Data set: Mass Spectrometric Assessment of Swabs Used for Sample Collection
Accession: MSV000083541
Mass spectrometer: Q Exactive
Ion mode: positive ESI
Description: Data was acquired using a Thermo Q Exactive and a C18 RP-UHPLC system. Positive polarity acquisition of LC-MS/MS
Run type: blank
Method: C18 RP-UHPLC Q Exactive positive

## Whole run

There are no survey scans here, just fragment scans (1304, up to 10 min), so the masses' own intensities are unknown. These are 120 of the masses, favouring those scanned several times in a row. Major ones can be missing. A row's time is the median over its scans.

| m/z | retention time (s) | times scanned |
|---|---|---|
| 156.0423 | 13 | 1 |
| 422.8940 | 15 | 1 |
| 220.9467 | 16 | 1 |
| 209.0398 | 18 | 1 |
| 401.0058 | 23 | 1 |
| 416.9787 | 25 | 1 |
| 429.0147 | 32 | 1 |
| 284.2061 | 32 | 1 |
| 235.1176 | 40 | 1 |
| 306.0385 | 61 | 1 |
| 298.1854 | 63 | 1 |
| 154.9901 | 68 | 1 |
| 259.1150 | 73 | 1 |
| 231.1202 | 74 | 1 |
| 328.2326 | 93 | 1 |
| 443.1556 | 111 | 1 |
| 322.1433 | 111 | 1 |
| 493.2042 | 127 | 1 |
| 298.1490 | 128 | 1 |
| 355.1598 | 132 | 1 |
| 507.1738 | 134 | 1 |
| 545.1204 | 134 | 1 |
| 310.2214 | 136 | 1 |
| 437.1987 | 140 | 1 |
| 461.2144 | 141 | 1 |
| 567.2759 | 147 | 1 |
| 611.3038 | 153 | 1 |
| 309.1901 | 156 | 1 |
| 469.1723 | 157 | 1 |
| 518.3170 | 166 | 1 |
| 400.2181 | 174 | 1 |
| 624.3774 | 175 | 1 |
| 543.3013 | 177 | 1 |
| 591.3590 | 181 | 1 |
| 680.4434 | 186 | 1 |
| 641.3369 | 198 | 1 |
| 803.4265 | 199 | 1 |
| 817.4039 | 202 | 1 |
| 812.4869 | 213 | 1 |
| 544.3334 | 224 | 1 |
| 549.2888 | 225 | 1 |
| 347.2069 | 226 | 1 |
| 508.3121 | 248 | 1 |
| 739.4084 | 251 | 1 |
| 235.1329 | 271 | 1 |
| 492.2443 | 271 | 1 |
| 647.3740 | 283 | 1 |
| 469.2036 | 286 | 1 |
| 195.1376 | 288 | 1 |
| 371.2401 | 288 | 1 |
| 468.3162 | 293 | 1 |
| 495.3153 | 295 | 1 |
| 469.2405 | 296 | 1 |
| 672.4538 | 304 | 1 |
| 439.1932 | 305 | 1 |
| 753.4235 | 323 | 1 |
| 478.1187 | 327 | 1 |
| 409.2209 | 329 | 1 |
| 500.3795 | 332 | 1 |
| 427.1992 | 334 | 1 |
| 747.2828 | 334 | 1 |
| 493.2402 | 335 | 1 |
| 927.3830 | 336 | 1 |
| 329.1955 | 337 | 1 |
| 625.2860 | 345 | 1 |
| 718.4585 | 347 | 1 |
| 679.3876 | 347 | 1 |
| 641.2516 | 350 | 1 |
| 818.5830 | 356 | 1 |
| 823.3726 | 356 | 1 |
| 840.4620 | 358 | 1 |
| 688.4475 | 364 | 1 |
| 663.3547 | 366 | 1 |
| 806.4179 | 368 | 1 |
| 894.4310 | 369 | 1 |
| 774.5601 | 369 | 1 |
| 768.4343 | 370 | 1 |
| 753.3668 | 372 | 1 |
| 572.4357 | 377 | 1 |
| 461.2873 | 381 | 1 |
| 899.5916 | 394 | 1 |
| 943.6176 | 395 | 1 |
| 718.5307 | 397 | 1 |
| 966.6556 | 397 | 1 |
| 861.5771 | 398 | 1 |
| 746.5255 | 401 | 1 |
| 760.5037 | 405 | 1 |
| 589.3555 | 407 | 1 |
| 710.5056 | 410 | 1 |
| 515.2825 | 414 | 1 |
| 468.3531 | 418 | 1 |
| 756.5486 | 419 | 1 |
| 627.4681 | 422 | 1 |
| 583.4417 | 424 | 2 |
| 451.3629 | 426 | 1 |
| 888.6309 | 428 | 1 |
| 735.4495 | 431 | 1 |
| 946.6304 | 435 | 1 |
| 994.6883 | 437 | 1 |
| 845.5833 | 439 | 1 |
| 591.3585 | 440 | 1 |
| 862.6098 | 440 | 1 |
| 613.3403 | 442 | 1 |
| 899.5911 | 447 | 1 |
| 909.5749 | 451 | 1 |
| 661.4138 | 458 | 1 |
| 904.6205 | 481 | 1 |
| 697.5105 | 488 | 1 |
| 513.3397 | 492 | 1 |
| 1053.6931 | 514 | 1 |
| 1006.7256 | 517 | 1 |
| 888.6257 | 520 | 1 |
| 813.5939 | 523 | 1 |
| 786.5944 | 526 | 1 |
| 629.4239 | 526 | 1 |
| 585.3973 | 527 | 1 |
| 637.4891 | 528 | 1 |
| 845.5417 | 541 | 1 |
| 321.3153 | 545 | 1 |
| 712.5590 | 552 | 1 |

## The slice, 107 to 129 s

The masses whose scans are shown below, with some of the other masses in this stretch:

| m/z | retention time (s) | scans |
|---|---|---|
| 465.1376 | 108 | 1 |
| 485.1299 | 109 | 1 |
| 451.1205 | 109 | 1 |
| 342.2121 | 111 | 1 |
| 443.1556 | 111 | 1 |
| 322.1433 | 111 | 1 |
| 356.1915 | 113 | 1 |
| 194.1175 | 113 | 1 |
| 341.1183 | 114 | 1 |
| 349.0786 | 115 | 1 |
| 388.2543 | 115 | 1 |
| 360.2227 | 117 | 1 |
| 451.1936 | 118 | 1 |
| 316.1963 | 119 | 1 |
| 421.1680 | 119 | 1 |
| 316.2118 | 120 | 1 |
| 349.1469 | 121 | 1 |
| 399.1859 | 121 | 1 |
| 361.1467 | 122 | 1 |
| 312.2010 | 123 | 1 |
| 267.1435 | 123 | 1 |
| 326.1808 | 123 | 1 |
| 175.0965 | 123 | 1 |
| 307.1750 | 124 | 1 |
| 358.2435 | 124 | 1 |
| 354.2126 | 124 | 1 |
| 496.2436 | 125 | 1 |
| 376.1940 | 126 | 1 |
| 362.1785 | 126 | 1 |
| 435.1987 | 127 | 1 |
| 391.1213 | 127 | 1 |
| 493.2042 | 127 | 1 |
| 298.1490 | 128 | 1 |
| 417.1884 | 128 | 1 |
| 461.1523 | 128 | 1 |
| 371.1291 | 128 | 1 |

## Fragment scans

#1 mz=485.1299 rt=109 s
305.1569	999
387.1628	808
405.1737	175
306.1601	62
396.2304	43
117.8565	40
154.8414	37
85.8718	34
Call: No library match. Candidate ion formulas, none certain: C22H29O8S2+ 0.25. Mass differences fit SO3 to 405.1737.

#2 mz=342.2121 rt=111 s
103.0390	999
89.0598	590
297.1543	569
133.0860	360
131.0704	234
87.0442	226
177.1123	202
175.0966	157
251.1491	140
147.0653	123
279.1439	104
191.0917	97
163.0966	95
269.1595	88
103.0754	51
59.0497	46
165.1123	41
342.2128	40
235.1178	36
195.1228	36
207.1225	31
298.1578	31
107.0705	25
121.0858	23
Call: [M+NH4]+ of C14H28O8; a weak lead is CCOC(=O)COCCOCCOCCOCCOCCO or something close to it. (p = 0.51).
Structure candidates for C14H28O8 [M+NH4]+, most likely first: CCOC(=O)COCCOCCOCCOCCOCCO (0.42); something else (0.58)
Assigned peaks: 59.0497 C3H7O+; 87.0442 C4H7O2+; 89.0598 C4H9O2+; 103.0390 C4H7O3+; 103.0754 C5H11O2+; 131.0704 C6H11O3+; 147.0653 C6H11O4+; 163.0966 C7H15O4+ loss of C7H17NO4; 165.1123 C7H17O4+ loss of C7H15NO4; 175.0966 C8H15O4+; 251.1491 C11H23O6+ loss of C3H9NO2; 269.1595 C11H25O7+ loss of C3H7NO; 279.1439 C12H23O7+; 297.1543 C12H25O8+ loss of C2H7N; 342.2128 precursor

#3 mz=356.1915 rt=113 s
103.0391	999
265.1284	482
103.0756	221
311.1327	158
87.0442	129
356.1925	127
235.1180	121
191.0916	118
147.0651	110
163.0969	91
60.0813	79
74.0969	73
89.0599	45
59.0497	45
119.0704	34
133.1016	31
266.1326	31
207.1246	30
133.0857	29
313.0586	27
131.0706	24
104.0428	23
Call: [M+NH4]+ of C14H26O9; best candidate, uncertain: CCOC(=O)COCCOCCOCCOCCOCC(=O)O. (p = 0.70). Likely class: Carboxylic acids and derivatives.
Structure candidates for C14H26O9 [M+NH4]+, most likely first: CCOC(=O)COCCOCCOCCOCCOCC(=O)O (0.70); something else (0.30)
Assigned peaks: 59.0497 C3H7O+; 87.0442 C4H7O2+; 89.0599 C4H9O2+; 103.0391 C4H7O3+; 103.0756 C5H11O2+; 147.0651 C6H11O4+; 163.0969 C7H15O4+ loss of C7H15NO5; 191.0916 C8H15O5+ loss of C6H15NO4; 235.1180 C10H19O6+ loss of C4H11NO3; 265.1284 C11H21O7+ loss of C3H9NO2; 356.1925 precursor

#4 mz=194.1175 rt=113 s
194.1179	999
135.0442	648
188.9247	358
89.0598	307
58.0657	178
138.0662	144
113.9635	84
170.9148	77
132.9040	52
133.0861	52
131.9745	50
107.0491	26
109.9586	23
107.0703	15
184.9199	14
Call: [M]+ of C11H16NO2; a weak lead is (4-carboxyphenyl)methyl-trimethylazanium, C[N+](C)(C)Cc1ccc(C(=O)O)cc1 or something close to it. (p = 0.51).
Structure candidates for C11H16NO2 [M]+, most likely first: (4-carboxyphenyl)methyl-trimethylazanium, C[N+](C)(C)Cc1ccc(C(=O)O)cc1 (0.49); (3-carboxyphenyl)methyl-trimethylazanium, C[N+](C)(C)Cc1cccc(C(=O)O)c1 (0.03); something else (0.48)
Assigned peaks: 58.0657 C3H8N+ loss of C8H8O2; 135.0442 C8H7O2+ loss of C3H9N; 194.1179 precursor

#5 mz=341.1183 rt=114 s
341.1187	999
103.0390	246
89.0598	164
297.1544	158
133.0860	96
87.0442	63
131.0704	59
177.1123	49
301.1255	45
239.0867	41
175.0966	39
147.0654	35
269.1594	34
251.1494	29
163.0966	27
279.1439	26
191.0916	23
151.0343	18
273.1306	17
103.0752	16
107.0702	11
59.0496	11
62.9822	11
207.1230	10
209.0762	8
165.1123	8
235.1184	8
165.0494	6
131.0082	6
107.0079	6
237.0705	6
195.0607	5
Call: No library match. Formula: undetermined. Low-mass fragments fit 147.0654 C6H11O4+, 131.0704 C6H11O3+, 103.0752 C5H11O2+, 103.0390 C4H7O3+, 89.0598 C4H9O2+, 87.0442 C4H7O2+. Often a marker: 89.0598 (polyethylene glycol unit); isomers are possible.

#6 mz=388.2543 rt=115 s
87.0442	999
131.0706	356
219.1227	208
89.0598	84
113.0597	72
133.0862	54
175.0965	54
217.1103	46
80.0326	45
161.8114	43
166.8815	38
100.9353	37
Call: [M+NH4]+ of C16H34O9; best candidate, uncertain: Octaethylene glycol, OCCOCCOCCOCCOCCOCCOCCOCCO. (p = 0.65). Likely class: Organooxygen compounds.
Structure candidates for C16H34O9 [M+NH4]+, most likely first: Octaethylene glycol, OCCOCCOCCOCCOCCOCCOCCOCCO (0.65); something else (0.35)
Assigned peaks: 87.0442 C4H7O2+; 89.0598 C4H9O2+; 113.0597 C6H9O2+; 131.0706 C6H11O3+; 175.0965 C8H15O4+

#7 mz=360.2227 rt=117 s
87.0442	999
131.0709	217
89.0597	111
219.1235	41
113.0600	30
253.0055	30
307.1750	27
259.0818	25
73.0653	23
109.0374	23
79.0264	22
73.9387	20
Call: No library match. Formula: undetermined. Low-mass fragments fit 131.0709 C6H11O3+, 89.0597 C4H9O2+, 87.0442 C4H7O2+.

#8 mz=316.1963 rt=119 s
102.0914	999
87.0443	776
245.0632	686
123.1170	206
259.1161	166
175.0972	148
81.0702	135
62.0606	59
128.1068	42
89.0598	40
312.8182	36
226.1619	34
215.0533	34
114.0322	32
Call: Ion formula probably C12H30NO8+. This ion alone may not settle the call. (p = 0.72).
Assigned peaks: 62.0606 C2H8NO+; 81.0702 C6H9+; 87.0443 C4H7O2+; 102.0914 C5H12NO+; 123.1170 C9H15+; 128.1068 C7H14NO+

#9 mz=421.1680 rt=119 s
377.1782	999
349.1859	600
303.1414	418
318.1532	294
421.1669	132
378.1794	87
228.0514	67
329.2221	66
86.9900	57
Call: Ion C16H30NaO11+, likely [M+Na]+ of C16H30O11; structure open. A better scan would help confirm this. (p = 0.73).
Structure candidates for C16H30O11 [M+Na]+, most likely first: O=C(O)C(=O)OCCOCCOCCOCCOCCOCCOCCO (in silico) (0.14); something else (0.86)
Assigned peaks: 303.1414 C12H24NaO7+ loss of C4H6O4; 377.1782 C15H30NaO9+ loss of CO2; 421.1669 precursor

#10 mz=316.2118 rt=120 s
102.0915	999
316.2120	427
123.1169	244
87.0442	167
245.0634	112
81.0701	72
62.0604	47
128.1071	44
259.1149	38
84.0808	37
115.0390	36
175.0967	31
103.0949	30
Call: Ion C16H30NO5+, likely [M+H]+ of C16H29NO5; structure open. (p = 0.89). Likely class: Fatty Acyls.
Structure candidates for C16H29NO5 [M+H]+, most likely first: COC(=O)CCC(=O)OCCN1C(C)(C)CC(O)CC1(C)C (0.11); CC1(C)CC(OC(=O)CCCC(=O)O)CC(C)(C)N1CCO (in silico) (0.03); COC(=O)CCC(=O)OC1CC(C)(C)N(CCO)C(C)(C)C1 (in silico) (0.03); something else (0.83)
Assigned peaks: 62.0604 C2H8NO+; 81.0701 C6H9+; 87.0442 C4H7O2+; 102.0915 C5H12NO+; 123.1169 C9H15+ loss of C7H15NO5; 128.1071 C7H14NO+ loss of C9H16O4; 316.2120 precursor

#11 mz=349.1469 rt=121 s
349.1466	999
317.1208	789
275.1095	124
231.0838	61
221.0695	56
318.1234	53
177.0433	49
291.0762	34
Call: Ion C13H26NaO9+, likely [M+Na]+ of C13H26O9; structure open. (p = 0.80).
Assigned peaks: 231.0838 C8H16NaO6+ loss of C5H10O3; 275.1095 C10H20NaO7+ loss of C3H6O2; 317.1208 C12H22NaO8+ loss of CH4O; 349.1466 precursor

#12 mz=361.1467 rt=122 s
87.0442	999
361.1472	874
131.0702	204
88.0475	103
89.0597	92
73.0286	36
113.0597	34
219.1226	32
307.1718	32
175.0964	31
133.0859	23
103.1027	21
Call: Ion formula probably C14H26NaO9+. (p = 0.60).
Structure candidates for C14H26O9 [M+Na]+, most likely first: CC(=O)OCCOCCOCCOCCOCCOCC(=O)O (0.48); something else (0.52)
Assigned peaks: 87.0442 C4H7O2+; 89.0597 C4H9O2+; 131.0702 C6H11O3+; 361.1472 precursor

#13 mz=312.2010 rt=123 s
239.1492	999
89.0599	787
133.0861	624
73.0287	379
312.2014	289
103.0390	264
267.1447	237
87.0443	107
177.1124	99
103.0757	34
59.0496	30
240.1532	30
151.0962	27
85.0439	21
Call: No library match. Candidate ion formulas, none certain: C13H30NO7+ 0.63. Under C13H30NO7+: assigned product ions: 267.1447 C11H23O7+, 239.1492 C10H23O6+, 103.0390 C4H7O3+, 89.0599 C4H9O2+, 87.0443 C4H7O2+, 73.0287 C3H5O2+. Mass differences fit C2H7N to 267.1447.

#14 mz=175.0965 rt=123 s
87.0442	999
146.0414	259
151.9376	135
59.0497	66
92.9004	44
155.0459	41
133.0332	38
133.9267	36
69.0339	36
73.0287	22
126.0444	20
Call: Ion C8H15O4+, likely [M+H]+ of C8H14O4; structure open. A better scan would help confirm this. (p = 0.87).
Structure candidates for C8H14O4 [M+H]+, most likely first: Fructone, CCOC(=O)CC1(C)OCCO1 (0.22); 1,4-dioxan-2-yl 2-methylpropanoate, CC(C)C(=O)OC1COCCO1 (0.03); something else (0.75)
Assigned peaks: 59.0497 C3H7O+ loss of C5H8O3; 87.0442 C4H7O2+ loss of C4H8O2

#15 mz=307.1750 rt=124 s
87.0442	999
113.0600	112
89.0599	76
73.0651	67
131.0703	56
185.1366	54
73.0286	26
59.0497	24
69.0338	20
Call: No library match. Candidate ion formulas, none certain: C14H27O7+ 0.87. The first would be C14H26O7 as [M+H]+. Under C14H27O7+: fragment formulas: 131.0703 C6H11O3+, 113.0600 C6H9O2+, 89.0599 C4H9O2+, 87.0442 C4H7O2+, 73.0651 C4H9O+.

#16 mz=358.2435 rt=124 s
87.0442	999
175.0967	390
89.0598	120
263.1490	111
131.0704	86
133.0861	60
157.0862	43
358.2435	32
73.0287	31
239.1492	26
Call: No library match. Formula: undetermined. Low-mass fragments fit 131.0704 C6H11O3+, 89.0598 C4H9O2+, 87.0442 C4H7O2+.

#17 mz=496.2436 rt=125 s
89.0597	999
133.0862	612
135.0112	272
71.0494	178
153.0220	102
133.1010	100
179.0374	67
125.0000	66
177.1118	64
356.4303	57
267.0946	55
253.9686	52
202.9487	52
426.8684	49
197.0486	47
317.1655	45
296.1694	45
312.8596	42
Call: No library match. Formula: undetermined. Low-mass fragments fit 89.0597 C4H9O2+, 71.0494 C4H7O+. Often a marker: 89.0597 (polyethylene glycol unit); isomers are possible.

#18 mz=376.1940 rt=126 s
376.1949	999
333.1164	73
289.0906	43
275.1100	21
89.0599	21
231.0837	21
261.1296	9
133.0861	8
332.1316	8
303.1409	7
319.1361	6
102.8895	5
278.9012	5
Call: Ion C15H31NNaO8+, likely [M+Na]+ of C15H31NO8; structure open. This ion alone may not settle the call. (p = 0.90).
Assigned peaks: 89.0599 C4H9O2+; 231.0837 C8H16NaO6+ loss of C7H15NO2; 275.1100 C10H20NaO7+ loss of C5H11NO; 289.0906 C10H18NaO8+ loss of C5H13N; 303.1409 C12H24NaO7+ loss of C3H7NO; 319.1361 C12H24NaO8+ loss of C3H7N; 332.1316 C12H23NNaO8+ loss of C3H8; 376.1949 precursor

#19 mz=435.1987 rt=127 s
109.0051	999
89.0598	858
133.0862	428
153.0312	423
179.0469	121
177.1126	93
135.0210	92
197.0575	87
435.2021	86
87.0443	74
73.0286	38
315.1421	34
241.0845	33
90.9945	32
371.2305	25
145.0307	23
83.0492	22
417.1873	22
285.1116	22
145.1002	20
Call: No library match. Candidate ion formulas, none certain: C16H36O11P+ 0.62; C21H32NaO8+ 0.38. The first would be C16H35O11P as [M+H]+. Under C16H36O11P+: fragments: 197.0575 C6H14O5P+, 179.0469 C6H12O4P+, 153.0312 C4H10O4P+, 135.0210 C4H8O3P+, 109.0051 C2H6O3P+, 89.0598 C4H9O2+, 87.0443 C4H7O2+.

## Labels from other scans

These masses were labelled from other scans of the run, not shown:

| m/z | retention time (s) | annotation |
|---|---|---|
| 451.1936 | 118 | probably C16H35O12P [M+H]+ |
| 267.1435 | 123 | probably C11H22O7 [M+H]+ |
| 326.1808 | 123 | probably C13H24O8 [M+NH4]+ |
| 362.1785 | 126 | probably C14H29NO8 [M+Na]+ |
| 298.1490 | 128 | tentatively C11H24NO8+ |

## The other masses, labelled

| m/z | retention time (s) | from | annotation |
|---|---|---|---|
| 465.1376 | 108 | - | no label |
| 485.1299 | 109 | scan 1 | no label |
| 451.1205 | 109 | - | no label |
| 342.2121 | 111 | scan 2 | tentatively CCOC(=O)COCCOCCOCCOCCOCCO or an isomer, C14H28O8 [M+NH4]+, usually a lab contaminant |
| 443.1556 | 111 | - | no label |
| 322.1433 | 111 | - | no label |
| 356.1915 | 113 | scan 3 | tentatively CCOC(=O)COCCOCCOCCOCCOCC(=O)O, C14H26O9 [M+NH4]+, usually a lab contaminant |
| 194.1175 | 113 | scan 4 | tentatively (4-carboxyphenyl)methyl-trimethylazanium or an isomer, C11H16NO2 [M]+, usually a lab contaminant |
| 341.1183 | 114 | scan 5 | no label |
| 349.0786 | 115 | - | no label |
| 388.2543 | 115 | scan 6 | tentatively Octaethylene glycol, C16H34O9 [M+NH4]+, usually a lab contaminant |
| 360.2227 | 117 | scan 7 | no label |
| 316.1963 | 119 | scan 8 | tentatively C12H30NO8+ |
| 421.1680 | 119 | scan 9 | probably C16H30O11 [M+Na]+ |
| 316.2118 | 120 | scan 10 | probably C16H29NO5 [M+H]+ |
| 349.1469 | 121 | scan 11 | probably C13H26O9 [M+Na]+ |
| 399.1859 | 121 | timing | probably [M+H]+ of the molecule that gives 421.1680 (C16H30O11) |
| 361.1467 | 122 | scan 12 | tentatively C14H26NaO9+ |
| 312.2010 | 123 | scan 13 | no label |
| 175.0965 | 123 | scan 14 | probably C8H14O4 [M+H]+ |
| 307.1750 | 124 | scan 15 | no label |
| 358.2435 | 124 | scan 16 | no label |
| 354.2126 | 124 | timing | probably [M+H]+ of the molecule that gives 376.1940 (C15H31NO8) |
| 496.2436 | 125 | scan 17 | no label |
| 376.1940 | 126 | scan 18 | probably C15H31NO8 [M+Na]+ |
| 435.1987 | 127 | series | likely a PEG-type polymer or detergent, in a series 44.026 Da apart in neutral mass |
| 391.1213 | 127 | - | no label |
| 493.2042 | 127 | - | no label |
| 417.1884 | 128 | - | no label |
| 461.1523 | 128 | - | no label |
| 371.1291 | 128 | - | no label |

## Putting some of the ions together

- At 119 s, 2 masses probably come from one molecule, C16H30O11: 421.1680 [M+Na]+ and 399.1859 [M+H]+.
- At 126 s, 2 masses probably come from one molecule, C15H31NO8: 376.1940 [M+Na]+ and 354.2126 [M+H]+.